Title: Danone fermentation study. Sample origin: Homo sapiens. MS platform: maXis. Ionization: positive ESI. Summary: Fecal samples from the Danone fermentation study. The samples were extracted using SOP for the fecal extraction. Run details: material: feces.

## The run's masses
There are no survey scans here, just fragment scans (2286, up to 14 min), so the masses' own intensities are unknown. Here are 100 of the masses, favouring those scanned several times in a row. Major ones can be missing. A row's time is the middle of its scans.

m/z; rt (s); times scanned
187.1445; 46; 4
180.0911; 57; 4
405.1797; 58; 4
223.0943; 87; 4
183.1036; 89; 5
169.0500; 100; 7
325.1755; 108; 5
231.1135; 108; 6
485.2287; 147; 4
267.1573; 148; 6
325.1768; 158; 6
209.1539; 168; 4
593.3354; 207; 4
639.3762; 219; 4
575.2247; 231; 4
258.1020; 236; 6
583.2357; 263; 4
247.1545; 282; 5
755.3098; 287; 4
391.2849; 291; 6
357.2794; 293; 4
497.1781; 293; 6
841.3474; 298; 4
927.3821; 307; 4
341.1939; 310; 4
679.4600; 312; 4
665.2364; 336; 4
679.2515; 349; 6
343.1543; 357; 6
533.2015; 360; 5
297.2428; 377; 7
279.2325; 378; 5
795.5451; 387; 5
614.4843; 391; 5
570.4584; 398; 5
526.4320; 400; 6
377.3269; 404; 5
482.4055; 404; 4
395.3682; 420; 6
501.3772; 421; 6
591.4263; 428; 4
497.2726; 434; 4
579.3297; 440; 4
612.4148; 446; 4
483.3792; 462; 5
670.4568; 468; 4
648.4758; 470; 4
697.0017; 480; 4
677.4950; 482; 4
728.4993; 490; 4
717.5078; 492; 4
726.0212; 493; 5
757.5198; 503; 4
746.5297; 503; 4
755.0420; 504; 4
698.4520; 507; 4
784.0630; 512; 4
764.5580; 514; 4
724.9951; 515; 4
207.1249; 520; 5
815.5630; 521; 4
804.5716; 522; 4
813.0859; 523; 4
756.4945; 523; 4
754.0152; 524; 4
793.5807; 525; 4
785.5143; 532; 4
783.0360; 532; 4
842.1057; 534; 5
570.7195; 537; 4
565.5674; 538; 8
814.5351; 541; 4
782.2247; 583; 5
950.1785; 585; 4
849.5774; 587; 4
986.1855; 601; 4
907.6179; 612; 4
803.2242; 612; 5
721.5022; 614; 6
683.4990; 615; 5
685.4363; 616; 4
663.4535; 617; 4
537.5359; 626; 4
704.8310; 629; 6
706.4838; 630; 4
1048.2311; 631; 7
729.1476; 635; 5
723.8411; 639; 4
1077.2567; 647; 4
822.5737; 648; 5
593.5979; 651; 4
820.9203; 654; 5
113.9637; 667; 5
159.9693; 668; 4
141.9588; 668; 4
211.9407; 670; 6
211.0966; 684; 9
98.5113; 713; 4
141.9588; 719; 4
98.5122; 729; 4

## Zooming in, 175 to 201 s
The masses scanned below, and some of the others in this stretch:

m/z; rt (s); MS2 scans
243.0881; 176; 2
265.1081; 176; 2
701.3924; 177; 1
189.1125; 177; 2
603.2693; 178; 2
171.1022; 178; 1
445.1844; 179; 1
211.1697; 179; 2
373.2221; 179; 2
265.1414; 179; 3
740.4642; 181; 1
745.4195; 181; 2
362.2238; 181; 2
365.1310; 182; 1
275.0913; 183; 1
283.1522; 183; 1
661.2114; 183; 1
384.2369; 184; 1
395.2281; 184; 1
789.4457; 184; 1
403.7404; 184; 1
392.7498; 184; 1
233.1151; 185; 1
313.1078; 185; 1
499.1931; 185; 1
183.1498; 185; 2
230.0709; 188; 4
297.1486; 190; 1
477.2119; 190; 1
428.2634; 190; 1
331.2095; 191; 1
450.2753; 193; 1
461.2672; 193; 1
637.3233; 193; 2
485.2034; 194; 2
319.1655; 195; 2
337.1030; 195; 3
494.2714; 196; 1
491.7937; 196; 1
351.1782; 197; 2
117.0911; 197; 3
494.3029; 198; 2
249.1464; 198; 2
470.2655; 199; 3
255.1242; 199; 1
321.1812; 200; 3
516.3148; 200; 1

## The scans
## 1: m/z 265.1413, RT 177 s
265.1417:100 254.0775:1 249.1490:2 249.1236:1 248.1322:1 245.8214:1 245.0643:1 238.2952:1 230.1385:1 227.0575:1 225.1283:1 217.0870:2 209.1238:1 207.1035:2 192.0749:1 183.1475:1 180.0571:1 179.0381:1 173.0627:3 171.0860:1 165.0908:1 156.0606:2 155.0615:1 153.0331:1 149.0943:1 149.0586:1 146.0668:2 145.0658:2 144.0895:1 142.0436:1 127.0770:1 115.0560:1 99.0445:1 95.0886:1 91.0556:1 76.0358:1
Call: Tentative composition C13H22NaO4+. A better scan would help confirm this.

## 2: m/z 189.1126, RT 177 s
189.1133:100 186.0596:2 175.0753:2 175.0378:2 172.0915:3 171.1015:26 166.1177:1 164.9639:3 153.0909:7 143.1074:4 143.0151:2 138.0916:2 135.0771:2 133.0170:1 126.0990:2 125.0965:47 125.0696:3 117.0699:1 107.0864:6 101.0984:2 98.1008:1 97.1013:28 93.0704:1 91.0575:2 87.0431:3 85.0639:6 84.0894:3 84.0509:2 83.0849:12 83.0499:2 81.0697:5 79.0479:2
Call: C9H16O4, seen as [M+H]+. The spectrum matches Azelaic acid, O=C(O)CCCCCCCC(=O)O (MSI level 2). Lipid shorthand: FA 9:1;O2. Class: Fatty Acyls.
Assigned peaks:
  m/z 189.1133 C9H17O4+ (precursor)
  m/z 171.1015 C9H15O3+ loss of H2O
  m/z 153.0909 C9H13O2+ loss of 2 H2O
  m/z 143.1074 C8H15O2+ loss of CH2O2
  m/z 125.0965 C8H13O+ loss of CH2O2 + H2O
  m/z 117.0699 C9H9+
  m/z 107.0864 C8H11+
  m/z 97.1013 C7H13+ loss of C2H4O4
  m/z 93.0704 C7H9+
  m/z 85.0639 C5H9O+
  m/z 83.0849 C6H11+
  m/z 83.0499 C5H7O+

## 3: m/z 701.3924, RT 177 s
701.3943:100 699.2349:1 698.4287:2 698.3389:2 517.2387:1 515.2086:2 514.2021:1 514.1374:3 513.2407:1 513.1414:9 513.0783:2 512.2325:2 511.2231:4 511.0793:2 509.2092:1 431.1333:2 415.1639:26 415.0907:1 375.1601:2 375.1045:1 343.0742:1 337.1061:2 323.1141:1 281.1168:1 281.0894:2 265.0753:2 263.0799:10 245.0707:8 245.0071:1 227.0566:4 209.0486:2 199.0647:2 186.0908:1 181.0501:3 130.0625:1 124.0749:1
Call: Tentative composition C30H62NaO16+. Another ion of the same compound would help confirm this.

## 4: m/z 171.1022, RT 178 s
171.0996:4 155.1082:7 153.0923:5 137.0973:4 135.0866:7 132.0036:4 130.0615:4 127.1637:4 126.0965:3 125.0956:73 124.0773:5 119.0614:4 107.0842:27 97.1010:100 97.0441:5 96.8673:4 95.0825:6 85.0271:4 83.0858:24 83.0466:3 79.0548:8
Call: Comes out with scan 2, and the two masses fit one molecule, C9H16O4, as [M+H]+ there and [M+H-H2O]+ here. The ion is then C9H15O3+.
Candidates for C9H14O3 [M+H]+, with the chance of each:
  3-butyl-3-methyloxolane-2,5-dione, CCCCC1(C)CC(=O)OC1=O (0.05)
  3,3,4,4-tetramethyloxane-2,6-dione, CC1(C)CC(=O)OC(=O)C1(C)C (0.04)
  3-methyl-3-propyloxane-2,6-dione, CCCC1(C)CCC(=O)OC1=O (0.03)
  not listed (0.88)
Assigned peaks:
  m/z 171.0996 C9H15O3+ (precursor)
  m/z 125.0956 C8H13O+ loss of CH2O2
  m/z 97.1010 C7H13+ loss of C2H2O3
  m/z 83.0858 C6H11+ loss of C3H4O3
  m/z 79.0548 C6H7+ loss of C3H8O3

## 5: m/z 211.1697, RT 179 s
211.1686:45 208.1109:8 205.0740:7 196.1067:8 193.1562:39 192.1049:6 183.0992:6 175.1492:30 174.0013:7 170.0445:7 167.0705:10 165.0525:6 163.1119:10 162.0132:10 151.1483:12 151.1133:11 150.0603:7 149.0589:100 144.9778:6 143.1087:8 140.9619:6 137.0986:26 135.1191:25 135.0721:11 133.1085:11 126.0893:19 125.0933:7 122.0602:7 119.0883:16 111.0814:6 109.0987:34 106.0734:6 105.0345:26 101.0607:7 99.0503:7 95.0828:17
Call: Tentative composition C13H23O2+. May be an in-source fragment.

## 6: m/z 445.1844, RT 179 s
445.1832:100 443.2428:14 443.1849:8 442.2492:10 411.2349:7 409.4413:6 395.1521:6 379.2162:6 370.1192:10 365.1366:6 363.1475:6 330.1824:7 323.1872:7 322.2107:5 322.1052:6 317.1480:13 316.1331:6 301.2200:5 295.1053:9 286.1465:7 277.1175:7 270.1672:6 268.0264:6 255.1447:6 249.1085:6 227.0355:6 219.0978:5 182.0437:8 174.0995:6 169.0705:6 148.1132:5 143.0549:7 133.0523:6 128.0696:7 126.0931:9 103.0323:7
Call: Tentative composition C22H30NaO8+. A better scan would help confirm this.

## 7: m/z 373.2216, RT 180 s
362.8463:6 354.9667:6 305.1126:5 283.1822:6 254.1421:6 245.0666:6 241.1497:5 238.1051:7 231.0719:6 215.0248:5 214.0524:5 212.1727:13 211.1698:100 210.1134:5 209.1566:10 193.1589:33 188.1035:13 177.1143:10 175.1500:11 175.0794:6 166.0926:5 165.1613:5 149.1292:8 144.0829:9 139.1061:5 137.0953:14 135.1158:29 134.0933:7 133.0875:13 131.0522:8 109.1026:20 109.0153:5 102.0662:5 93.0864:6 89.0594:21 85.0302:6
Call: Tentatively CC1=C(CCC(C)OC2OC(CO)C(O)C(O)C2O)C(C)(C)CC(=O)C1 or a related isomer (C19H32O7, [M+H]+). Likely class: Fatty Acyls. A better scan would help confirm this.
Assigned peaks:
  m/z 245.0666 C10H13O7+
  m/z 211.1698 C13H23O2+
  m/z 193.1589 C13H21O+
  m/z 137.0953 C9H13O+
  m/z 89.0594 C4H9O2+

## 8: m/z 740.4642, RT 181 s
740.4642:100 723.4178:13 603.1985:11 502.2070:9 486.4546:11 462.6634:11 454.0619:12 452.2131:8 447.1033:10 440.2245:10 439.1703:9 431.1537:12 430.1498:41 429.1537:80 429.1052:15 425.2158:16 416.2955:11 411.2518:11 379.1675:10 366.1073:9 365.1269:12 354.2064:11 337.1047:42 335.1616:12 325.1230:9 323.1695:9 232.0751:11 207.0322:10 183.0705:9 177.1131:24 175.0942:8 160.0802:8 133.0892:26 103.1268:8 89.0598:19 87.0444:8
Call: Tentative composition C32H70NO17+. A better scan would help confirm this.

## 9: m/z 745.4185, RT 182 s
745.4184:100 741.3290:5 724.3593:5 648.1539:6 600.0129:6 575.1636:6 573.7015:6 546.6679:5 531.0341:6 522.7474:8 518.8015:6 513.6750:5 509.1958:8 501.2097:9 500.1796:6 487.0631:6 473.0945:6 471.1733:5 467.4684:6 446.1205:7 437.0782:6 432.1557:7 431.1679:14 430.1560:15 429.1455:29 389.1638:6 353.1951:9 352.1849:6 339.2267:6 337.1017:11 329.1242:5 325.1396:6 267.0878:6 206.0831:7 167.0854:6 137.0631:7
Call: Tentative composition C32H66NaO17+. Another ion of the same compound would help confirm this.

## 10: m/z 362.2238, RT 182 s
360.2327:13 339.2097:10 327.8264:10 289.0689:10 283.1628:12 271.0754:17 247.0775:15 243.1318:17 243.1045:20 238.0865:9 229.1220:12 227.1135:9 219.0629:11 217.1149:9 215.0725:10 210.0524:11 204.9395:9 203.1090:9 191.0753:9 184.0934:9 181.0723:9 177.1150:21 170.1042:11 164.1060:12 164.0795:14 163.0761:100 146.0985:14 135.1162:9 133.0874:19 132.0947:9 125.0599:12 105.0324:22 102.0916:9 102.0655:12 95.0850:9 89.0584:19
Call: Small ions: 135.1162 C10H15+, 125.0599 C7H9O2+, 102.0916 C5H12NO+, 102.0655 C3H8N3O+, 95.0850 C7H11+.

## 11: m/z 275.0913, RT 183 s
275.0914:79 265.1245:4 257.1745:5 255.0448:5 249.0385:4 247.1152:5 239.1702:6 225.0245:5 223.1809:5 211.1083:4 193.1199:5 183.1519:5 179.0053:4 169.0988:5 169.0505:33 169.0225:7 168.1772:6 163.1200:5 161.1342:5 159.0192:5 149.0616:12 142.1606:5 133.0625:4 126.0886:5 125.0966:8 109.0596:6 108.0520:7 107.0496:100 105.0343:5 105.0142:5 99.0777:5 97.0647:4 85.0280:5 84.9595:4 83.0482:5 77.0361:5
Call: Tentatively phloretin, O=C(CCc1ccc(O)cc1)c1c(O)cc(O)cc1O or a related isomer (C15H14O5, [M+H]+).
Candidates for C15H14O5 [M+H]+, with the chance of each:
  phloretin, O=C(CCc1ccc(O)cc1)c1c(O)cc(O)cc1O (0.35)
  not listed (0.65)
Assigned peaks:
  m/z 275.0914 C15H15O5+ (precursor)
  m/z 169.0505 C8H9O4+
  m/z 107.0496 C7H7O+
  m/z 105.0343 C7H5O+
  m/z 97.0647 C6H9O+
  m/z 85.0280 C4H5O2+
  m/z 83.0482 C5H7O+

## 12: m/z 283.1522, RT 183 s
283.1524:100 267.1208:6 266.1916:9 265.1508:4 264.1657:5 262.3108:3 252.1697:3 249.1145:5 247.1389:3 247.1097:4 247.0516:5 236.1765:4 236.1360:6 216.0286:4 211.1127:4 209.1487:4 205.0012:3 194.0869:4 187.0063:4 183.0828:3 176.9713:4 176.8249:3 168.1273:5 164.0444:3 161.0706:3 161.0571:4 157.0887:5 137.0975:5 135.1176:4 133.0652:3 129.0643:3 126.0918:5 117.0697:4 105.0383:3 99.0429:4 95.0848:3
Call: Tentative composition C13H24NaO5+. This spectrum alone may not be enough to confirm it.

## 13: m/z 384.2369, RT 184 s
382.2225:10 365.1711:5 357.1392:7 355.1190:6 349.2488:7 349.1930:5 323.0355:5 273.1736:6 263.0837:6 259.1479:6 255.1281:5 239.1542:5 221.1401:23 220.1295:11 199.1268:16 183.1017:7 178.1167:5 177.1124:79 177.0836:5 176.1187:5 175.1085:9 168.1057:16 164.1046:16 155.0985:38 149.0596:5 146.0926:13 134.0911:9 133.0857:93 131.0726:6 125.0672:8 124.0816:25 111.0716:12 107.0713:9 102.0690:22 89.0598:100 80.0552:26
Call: Tentative composition C20H34NO6+. A better scan would help confirm this.
Assigned peaks:
  m/z 221.1401 C13H19NO2+•
  m/z 183.1017 C10H15O3+
  m/z 177.1124 C8H17O4+
  m/z 149.0596 C9H9O2+
  m/z 133.0857 C6H13O3+
  m/z 89.0598 C4H9O2+

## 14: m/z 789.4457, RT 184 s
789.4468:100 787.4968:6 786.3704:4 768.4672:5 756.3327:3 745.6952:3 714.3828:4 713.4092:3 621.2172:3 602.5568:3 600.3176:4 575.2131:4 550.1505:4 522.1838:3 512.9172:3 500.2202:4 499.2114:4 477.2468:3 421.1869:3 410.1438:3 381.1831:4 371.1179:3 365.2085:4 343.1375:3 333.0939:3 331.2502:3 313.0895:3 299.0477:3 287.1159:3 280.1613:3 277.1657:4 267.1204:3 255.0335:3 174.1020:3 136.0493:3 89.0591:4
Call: Tentative composition C34H70NaO18+. Another ion of the same compound would help confirm this.

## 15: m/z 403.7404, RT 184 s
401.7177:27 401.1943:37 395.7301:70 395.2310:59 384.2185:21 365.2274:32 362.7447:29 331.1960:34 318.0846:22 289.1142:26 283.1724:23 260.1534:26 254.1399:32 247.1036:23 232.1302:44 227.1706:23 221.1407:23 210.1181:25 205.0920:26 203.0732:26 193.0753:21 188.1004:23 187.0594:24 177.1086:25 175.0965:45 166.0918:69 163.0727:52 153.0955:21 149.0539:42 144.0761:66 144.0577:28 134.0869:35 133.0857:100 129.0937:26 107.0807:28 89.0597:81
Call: Small ions: 144.0761 C5H10N3O2+, 107.0807 C3H11N2O2+, 89.0597 C4H9O2+. Commonly read as 89.0597 (polyethylene glycol unit), though other structures fit.

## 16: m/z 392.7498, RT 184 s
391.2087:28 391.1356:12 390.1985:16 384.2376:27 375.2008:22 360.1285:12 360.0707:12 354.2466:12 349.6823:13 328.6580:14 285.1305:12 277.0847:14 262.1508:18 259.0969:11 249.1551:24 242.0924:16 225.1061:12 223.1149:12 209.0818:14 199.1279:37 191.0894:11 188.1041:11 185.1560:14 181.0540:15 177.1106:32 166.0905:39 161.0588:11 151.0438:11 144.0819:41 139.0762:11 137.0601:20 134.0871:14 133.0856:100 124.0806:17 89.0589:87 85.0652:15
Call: Small ions: 139.0762 C8H11O2+, 89.0589 C4H9O2+, 85.0652 C5H9O+. Commonly read as 89.0589 (polyethylene glycol unit), though other structures fit.

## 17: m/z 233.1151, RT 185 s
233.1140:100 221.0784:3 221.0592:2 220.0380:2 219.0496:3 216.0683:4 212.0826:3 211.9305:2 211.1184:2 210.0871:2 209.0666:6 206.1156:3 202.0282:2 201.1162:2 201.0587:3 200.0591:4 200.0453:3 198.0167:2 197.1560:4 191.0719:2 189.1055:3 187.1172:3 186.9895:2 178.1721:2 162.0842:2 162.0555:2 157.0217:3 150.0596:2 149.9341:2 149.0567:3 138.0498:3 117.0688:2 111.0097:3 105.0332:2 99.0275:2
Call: Tentative composition C12H18NaO3+. A better scan would help confirm this.

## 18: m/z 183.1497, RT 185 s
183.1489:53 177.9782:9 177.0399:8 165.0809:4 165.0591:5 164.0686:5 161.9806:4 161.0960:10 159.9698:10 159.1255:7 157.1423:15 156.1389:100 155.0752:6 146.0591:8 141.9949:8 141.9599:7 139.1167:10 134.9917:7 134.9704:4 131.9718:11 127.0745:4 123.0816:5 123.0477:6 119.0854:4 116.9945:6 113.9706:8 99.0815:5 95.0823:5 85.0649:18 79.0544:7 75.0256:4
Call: Likely formula C10H18N2O ([M+H]+, ion C10H19N2O+).
Assigned peaks:
  m/z 183.1489 C10H19N2O+ (precursor)
  m/z 156.1389 C9H18NO+ loss of HCN
  m/z 85.0649 C5H9O+ loss of C5H10N2
  m/z 79.0544 C6H7+

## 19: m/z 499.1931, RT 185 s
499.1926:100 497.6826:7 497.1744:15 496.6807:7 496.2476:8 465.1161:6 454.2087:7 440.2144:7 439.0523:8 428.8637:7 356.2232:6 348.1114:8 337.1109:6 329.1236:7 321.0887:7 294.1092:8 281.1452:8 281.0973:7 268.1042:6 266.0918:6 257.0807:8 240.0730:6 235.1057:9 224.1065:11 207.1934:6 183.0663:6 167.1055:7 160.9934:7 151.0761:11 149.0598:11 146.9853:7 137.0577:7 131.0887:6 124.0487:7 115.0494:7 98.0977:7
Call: Tentative composition C25H32NaO9+. Another ion of the same compound would help confirm this.

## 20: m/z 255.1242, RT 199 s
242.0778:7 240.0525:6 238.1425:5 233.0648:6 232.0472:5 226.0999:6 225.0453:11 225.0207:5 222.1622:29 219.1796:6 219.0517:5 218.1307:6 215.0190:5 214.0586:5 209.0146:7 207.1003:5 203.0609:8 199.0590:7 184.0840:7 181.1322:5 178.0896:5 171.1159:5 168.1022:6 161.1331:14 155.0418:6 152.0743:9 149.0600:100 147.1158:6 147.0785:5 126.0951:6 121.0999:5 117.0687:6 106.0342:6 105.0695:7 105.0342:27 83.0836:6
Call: Likely formula C13H18O5 ([M+H]+, ion C13H19O5+). A better scan would help confirm this.
Candidates for C13H18O5 [M+H]+, with the chance of each:
  2-[2-(2-hydroxyethoxy)ethoxy]ethyl benzoate, O=C(OCCOCCOCCO)c1ccccc1 (0.21)
  CCOC1OC=C(C(=O)OC)C2CC=C(CO)C12 (0.03)
  not listed (0.76)
Assigned peaks:
  m/z 199.0590 C9H11O5+ loss of C4H8
  m/z 149.0600 C9H9O2+
  m/z 105.0695 C8H9+
  m/z 105.0342 C7H5O+

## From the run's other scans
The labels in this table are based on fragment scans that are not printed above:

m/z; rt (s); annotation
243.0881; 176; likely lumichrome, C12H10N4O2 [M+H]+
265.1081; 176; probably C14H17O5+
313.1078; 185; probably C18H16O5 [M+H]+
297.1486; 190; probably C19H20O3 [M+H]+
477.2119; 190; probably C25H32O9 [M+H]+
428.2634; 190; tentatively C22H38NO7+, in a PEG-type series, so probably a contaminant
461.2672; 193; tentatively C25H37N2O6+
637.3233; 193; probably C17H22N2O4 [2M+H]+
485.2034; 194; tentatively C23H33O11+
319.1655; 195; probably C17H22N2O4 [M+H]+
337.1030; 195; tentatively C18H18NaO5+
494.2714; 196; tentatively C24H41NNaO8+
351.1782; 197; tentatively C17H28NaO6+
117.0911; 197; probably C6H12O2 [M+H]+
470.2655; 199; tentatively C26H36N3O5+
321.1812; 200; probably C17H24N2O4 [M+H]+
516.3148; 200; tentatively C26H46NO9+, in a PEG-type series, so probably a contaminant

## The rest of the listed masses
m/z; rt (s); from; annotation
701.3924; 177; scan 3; tentatively C30H62NaO16+
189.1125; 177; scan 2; putatively Azelaic acid, C9H16O4 [M+H]+
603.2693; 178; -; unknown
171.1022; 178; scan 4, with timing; probably [M+H-H2O]+ of the molecule that gives 189.1125 (putatively Azelaic acid)
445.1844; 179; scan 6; tentatively C22H30NaO8+
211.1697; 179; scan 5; tentatively C13H23O2+
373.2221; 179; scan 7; tentatively CC1=C(CCC(C)OC2OC(CO)C(O)C(O)C2O)C(C)(C)CC(=O)C1 or an isomer, C19H32O7 [M+H]+
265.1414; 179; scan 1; tentatively C13H22NaO4+
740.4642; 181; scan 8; tentatively C32H70NO17+
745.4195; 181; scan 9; tentatively C32H66NaO17+
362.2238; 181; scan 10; unknown
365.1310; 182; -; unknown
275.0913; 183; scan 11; tentatively phloretin or an isomer, C15H14O5 [M+H]+
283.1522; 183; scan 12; tentatively C13H24NaO5+
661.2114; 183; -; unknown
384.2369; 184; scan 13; tentatively C20H34NO6+, in a PEG-type series, so probably a contaminant
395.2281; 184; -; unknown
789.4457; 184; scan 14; tentatively C34H70NaO18+
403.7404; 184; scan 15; unknown
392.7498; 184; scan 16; unknown
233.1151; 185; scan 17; tentatively C12H18NaO3+
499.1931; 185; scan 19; tentatively C25H32NaO9+
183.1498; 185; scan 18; probably C10H18N2O [M+H]+
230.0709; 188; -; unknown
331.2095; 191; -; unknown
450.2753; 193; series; likely an ethoxylated polymer, one of a series 44.026 Da apart in neutral mass
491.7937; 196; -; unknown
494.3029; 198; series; likely an ethoxylated polymer, one of a series 44.026 Da apart in neutral mass
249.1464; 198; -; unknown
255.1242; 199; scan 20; probably C13H18O5 [M+H]+

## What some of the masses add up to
- At 177 s, 2 masses probably come from one molecule, putatively Azelaic acid (C9H16O4): 189.1125 [M+H]+ and 171.1022 [M+H-H2O]+.